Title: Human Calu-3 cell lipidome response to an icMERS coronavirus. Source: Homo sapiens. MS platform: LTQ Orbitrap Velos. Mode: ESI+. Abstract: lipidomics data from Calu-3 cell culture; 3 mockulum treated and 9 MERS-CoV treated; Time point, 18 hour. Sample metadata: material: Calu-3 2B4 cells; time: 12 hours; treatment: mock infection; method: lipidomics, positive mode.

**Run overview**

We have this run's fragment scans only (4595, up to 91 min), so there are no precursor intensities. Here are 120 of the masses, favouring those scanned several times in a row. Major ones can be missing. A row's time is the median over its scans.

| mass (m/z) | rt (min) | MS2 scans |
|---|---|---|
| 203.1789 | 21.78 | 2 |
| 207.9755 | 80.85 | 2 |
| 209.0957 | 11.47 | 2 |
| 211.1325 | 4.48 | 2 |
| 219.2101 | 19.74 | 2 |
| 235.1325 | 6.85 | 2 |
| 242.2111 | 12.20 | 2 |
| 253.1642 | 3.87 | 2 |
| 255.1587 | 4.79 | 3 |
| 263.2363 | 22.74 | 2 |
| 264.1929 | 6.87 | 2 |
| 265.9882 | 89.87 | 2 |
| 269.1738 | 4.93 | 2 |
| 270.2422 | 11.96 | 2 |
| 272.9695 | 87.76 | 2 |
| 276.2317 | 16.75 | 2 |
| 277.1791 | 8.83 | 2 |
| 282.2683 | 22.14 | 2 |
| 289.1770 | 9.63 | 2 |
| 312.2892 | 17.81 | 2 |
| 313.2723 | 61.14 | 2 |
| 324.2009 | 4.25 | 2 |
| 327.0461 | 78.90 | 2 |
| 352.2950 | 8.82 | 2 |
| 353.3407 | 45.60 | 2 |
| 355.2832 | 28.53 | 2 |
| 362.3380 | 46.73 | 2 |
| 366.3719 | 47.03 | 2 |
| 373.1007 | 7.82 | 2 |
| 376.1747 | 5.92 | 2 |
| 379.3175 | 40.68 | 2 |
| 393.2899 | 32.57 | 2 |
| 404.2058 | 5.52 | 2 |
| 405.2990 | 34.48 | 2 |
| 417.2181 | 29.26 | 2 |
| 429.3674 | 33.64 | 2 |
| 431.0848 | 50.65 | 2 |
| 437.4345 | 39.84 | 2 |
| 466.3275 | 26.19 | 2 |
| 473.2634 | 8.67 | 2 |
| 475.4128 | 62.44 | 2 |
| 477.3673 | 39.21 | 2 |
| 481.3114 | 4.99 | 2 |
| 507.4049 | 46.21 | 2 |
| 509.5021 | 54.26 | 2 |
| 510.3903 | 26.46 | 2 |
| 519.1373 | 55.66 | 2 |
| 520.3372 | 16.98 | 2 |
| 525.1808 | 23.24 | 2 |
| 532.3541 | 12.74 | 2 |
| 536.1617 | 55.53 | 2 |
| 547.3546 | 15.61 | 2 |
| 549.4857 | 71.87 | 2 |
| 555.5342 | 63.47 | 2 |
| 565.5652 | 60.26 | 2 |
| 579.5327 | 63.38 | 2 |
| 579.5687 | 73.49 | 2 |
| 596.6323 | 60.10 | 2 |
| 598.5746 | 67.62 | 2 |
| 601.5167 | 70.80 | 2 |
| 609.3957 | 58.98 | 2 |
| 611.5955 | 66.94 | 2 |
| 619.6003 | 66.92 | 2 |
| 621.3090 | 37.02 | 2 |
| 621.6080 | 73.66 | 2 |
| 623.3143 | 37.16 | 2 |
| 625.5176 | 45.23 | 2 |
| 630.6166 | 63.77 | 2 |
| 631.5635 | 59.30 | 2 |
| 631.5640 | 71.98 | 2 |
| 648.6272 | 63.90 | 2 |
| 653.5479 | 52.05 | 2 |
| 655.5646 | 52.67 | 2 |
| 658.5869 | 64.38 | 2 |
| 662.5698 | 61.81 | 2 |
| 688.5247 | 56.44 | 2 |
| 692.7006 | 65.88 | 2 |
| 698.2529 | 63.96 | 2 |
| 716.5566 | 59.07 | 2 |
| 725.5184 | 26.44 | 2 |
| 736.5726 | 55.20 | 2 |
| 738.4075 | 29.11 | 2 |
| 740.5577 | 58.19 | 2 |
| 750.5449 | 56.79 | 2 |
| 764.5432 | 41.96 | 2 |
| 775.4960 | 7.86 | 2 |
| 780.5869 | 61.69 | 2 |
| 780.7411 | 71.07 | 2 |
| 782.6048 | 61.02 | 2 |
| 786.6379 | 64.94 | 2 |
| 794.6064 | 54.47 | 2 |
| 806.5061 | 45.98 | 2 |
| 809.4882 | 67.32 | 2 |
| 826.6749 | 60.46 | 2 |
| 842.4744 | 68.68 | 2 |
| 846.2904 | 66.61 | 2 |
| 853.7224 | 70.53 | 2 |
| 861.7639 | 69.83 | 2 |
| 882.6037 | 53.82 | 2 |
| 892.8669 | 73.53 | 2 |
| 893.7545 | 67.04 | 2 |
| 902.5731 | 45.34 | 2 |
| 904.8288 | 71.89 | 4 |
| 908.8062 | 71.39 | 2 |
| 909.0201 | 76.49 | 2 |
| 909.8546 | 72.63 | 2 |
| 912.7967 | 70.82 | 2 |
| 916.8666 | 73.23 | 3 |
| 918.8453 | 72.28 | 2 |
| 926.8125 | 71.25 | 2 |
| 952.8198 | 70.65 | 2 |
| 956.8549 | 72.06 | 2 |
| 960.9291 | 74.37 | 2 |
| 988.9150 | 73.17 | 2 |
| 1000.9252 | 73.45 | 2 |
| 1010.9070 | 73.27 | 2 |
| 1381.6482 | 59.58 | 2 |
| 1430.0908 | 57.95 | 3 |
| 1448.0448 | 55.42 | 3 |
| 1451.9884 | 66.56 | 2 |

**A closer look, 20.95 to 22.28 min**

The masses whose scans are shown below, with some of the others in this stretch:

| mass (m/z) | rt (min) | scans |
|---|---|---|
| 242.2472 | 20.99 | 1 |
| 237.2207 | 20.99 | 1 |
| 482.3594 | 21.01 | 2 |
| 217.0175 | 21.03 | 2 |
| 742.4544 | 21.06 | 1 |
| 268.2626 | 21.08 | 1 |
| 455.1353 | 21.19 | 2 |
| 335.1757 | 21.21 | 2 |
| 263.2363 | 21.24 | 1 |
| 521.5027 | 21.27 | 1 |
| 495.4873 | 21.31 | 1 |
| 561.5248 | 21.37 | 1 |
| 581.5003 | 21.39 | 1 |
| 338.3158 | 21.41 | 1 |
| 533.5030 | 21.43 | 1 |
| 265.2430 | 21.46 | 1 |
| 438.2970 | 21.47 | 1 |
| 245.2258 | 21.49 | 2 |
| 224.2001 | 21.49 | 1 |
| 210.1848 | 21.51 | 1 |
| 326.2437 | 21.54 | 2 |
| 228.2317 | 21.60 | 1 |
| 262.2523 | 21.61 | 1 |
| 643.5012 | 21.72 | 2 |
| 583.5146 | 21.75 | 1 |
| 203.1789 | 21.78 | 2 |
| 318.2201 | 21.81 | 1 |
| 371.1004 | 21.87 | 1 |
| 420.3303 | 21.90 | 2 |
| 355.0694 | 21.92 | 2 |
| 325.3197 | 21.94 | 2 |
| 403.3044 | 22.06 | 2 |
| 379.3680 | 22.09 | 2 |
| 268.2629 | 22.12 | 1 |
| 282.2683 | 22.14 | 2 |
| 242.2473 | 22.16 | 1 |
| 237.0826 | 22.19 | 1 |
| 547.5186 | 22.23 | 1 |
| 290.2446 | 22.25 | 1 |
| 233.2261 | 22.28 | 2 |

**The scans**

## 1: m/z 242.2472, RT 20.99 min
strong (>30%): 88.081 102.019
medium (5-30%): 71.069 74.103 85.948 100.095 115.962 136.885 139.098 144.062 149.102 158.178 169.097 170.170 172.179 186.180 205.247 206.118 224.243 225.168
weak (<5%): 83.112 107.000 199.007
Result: No formula scored well. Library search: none.

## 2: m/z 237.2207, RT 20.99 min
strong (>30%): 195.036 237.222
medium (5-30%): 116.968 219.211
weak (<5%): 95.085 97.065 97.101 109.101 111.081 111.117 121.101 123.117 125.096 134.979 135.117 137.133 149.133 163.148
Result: Composition C16H29O+; not identified further.

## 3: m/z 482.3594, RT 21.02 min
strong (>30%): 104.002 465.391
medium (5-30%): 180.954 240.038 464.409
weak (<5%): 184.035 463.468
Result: Composition C24H53NO6P+; not identified further. Likely class: Glycerophospholipids. This scan alone may not settle the call.

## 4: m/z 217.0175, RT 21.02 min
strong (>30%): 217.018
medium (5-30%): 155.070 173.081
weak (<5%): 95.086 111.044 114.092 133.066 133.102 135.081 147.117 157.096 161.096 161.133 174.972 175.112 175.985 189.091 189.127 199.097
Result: Low-mass fragments fit 111.044 C6H7O2+. No formula scored well. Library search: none.

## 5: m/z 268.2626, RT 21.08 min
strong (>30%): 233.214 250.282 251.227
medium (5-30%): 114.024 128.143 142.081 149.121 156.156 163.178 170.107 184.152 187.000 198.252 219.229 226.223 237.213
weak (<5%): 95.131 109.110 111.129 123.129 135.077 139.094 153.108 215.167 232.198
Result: Ion formula probably C17H34NO+.

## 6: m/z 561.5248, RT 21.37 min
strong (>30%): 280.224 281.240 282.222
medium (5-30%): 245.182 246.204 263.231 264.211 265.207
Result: Ion formula probably C36H67N2O2+. What was isolated is the M+2 isotope of that ion.

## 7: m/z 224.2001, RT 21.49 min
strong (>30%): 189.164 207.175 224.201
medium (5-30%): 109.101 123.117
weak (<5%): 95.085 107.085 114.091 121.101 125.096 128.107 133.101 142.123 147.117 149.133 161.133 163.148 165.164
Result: A weak lead: FA 14:2 amide, C14H25NO, [M+H]+.
Assigned peaks:
95.085 C7H11+
107.085 C8H11+
109.101 C8H13+
114.091 C6H12NO+
121.101 C9H13+
123.117 C9H15+
125.096 C8H13O+
128.107 C7H14NO+
142.123 C8H16NO+
147.117 C11H15+
149.133 C11H17+
161.133 C12H17+
163.148 C12H19+
165.164 C12H21+
189.164 C14H21+
207.175 C14H23O+
224.201 C14H26NO+ precursor

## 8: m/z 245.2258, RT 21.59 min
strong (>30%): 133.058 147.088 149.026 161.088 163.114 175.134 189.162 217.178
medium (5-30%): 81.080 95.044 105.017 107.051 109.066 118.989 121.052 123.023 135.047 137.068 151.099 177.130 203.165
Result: Ion formula probably C18H29+. May be an in-source fragment. Some main peaks are unassigned, so the spectrum may be mixed.

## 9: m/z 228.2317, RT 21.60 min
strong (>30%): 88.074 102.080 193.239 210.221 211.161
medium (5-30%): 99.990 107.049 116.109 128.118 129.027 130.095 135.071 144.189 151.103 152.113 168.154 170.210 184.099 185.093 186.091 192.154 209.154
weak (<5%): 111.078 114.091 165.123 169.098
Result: Ion formula probably C14H30NO+. Some main peaks are unassigned, so the spectrum may be mixed.

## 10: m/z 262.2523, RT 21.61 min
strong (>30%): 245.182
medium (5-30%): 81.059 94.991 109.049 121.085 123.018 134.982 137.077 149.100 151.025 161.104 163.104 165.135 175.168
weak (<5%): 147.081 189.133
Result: Composition C18H32N+; not identified further. This scan alone may not settle the call. Some main peaks are unassigned, so the spectrum may be mixed.

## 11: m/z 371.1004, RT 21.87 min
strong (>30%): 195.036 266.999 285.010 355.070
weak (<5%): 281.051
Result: Reads as siloxane background ion.

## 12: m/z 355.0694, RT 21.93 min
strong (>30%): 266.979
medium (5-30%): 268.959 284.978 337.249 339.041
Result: Reads as siloxane background ion. This scan alone may not settle the call.

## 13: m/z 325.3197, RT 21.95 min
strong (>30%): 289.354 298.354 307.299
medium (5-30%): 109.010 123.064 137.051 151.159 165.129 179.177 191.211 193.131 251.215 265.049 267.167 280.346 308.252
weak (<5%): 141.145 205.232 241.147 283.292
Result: Composition C20H41N2O+; not identified further. This scan alone may not settle the call. Some main peaks are unassigned, so the spectrum may be mixed.

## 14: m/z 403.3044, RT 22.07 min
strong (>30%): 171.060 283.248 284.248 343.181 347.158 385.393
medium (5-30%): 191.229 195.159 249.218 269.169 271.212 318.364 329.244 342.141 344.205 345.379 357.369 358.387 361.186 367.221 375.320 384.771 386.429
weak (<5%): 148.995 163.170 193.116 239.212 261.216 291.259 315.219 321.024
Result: Ion formula probably C22H43O6+. This scan alone may not settle the call. Some main peaks are unassigned, so the spectrum may be mixed.

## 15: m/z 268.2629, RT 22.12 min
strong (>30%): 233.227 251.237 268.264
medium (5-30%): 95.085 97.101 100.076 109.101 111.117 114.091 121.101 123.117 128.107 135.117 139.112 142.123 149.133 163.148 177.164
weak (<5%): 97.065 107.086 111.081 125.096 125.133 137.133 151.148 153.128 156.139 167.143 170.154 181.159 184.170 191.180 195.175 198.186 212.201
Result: Probably FA 17:1 amide, C17H33NO, as [M+H]+.
Assigned peaks:
95.085 C7H11+
97.065 C6H9O+
97.101 C7H13+
100.076 C5H10NO+
107.086 C8H11+
109.101 C8H13+
111.081 C7H11O+
111.117 C8H15+
114.091 C6H12NO+
121.101 C9H13+
123.117 C9H15+
125.096 C8H13O+
125.133 C9H17+
128.107 C7H14NO+
135.117 C10H15+
137.133 C10H17+
139.112 C9H15O+
142.123 C8H16NO+
151.148 C11H19+
153.128 C10H17O+
156.139 C9H18NO+
167.143 C11H19O+
170.154 C10H20NO+
181.159 C12H21O+
184.170 C11H22NO+
191.180 C14H23+
195.175 C13H23O+
198.186 C12H24NO+
212.201 C13H26NO+
233.227 C17H29+
251.237 C17H31O+
268.264 C17H34NO+ precursor

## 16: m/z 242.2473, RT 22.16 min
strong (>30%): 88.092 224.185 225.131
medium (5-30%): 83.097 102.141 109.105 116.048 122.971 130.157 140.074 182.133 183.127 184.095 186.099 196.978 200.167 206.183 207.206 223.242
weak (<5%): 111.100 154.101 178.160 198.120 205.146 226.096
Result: Ion formula probably C15H32NO+. This scan alone may not settle the call. Some main peaks are unassigned, so the spectrum may be mixed.

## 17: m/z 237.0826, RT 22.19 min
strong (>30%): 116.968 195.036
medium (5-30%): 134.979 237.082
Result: Reads as inorganic or metal-containing ion.

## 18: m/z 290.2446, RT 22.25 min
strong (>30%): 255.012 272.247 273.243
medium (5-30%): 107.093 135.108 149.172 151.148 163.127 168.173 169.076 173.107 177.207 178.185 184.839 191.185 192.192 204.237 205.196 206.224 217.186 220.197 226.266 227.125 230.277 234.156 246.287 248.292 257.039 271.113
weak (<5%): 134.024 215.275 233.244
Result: Composition C17H33NNaO+; not identified further. Another ion of the same compound would help confirm this.

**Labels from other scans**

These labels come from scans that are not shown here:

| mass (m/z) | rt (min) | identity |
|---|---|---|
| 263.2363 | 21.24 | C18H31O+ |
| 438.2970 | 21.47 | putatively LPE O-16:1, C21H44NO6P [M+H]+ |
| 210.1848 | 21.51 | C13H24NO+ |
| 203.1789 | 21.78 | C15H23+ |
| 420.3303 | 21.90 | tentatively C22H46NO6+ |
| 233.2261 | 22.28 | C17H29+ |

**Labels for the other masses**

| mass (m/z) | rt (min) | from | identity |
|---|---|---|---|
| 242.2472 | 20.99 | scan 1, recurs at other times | not assigned (perhaps background, or a peak's tail) |
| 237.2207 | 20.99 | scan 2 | probably C16H29O+ |
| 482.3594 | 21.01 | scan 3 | probably C24H53NO6P+ |
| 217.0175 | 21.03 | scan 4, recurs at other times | not assigned (perhaps background, or a peak's tail) |
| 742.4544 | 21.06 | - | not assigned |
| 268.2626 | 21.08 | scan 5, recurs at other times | tentatively C17H34NO+ (perhaps background, or a peak's tail) |
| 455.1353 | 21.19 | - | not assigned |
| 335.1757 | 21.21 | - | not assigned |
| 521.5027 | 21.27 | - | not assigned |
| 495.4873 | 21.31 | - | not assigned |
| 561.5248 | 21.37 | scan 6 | perhaps an isotope peak of C36H67N2O2+ |
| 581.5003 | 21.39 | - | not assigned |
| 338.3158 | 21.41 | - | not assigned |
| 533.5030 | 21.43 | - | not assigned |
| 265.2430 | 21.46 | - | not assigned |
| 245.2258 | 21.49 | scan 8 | tentatively C18H29+ (the spectrum may be mixed) |
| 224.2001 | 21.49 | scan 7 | tentatively FA 14:2 amide, C14H25NO [M+H]+ |
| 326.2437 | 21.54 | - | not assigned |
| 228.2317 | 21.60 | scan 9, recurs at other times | tentatively C14H30NO+ (the spectrum may be mixed) (perhaps background, or a peak's tail) |
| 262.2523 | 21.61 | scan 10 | probably C18H32N+ (the spectrum may be mixed) |
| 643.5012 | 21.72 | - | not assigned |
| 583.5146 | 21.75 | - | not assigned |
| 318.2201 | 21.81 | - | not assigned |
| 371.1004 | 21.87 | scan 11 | probably a siloxane background ion |
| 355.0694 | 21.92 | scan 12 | probably a siloxane background ion |
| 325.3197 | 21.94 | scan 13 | probably C20H41N2O+ (the spectrum may be mixed) |
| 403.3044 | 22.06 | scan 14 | tentatively C22H43O6+ (the spectrum may be mixed) |
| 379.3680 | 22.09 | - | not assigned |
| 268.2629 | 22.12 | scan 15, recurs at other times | likely FA 17:1 amide, C17H33NO [M+H]+, usually a lab contaminant (perhaps background, or a peak's tail) |
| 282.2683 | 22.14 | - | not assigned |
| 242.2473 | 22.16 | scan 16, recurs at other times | tentatively C15H32NO+ (the spectrum may be mixed) (perhaps background, or a peak's tail) |
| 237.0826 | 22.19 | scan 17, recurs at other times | probably an inorganic or metal-containing ion (perhaps background, or a peak's tail) |
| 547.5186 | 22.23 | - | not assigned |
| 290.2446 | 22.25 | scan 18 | probably C17H33NNaO+ |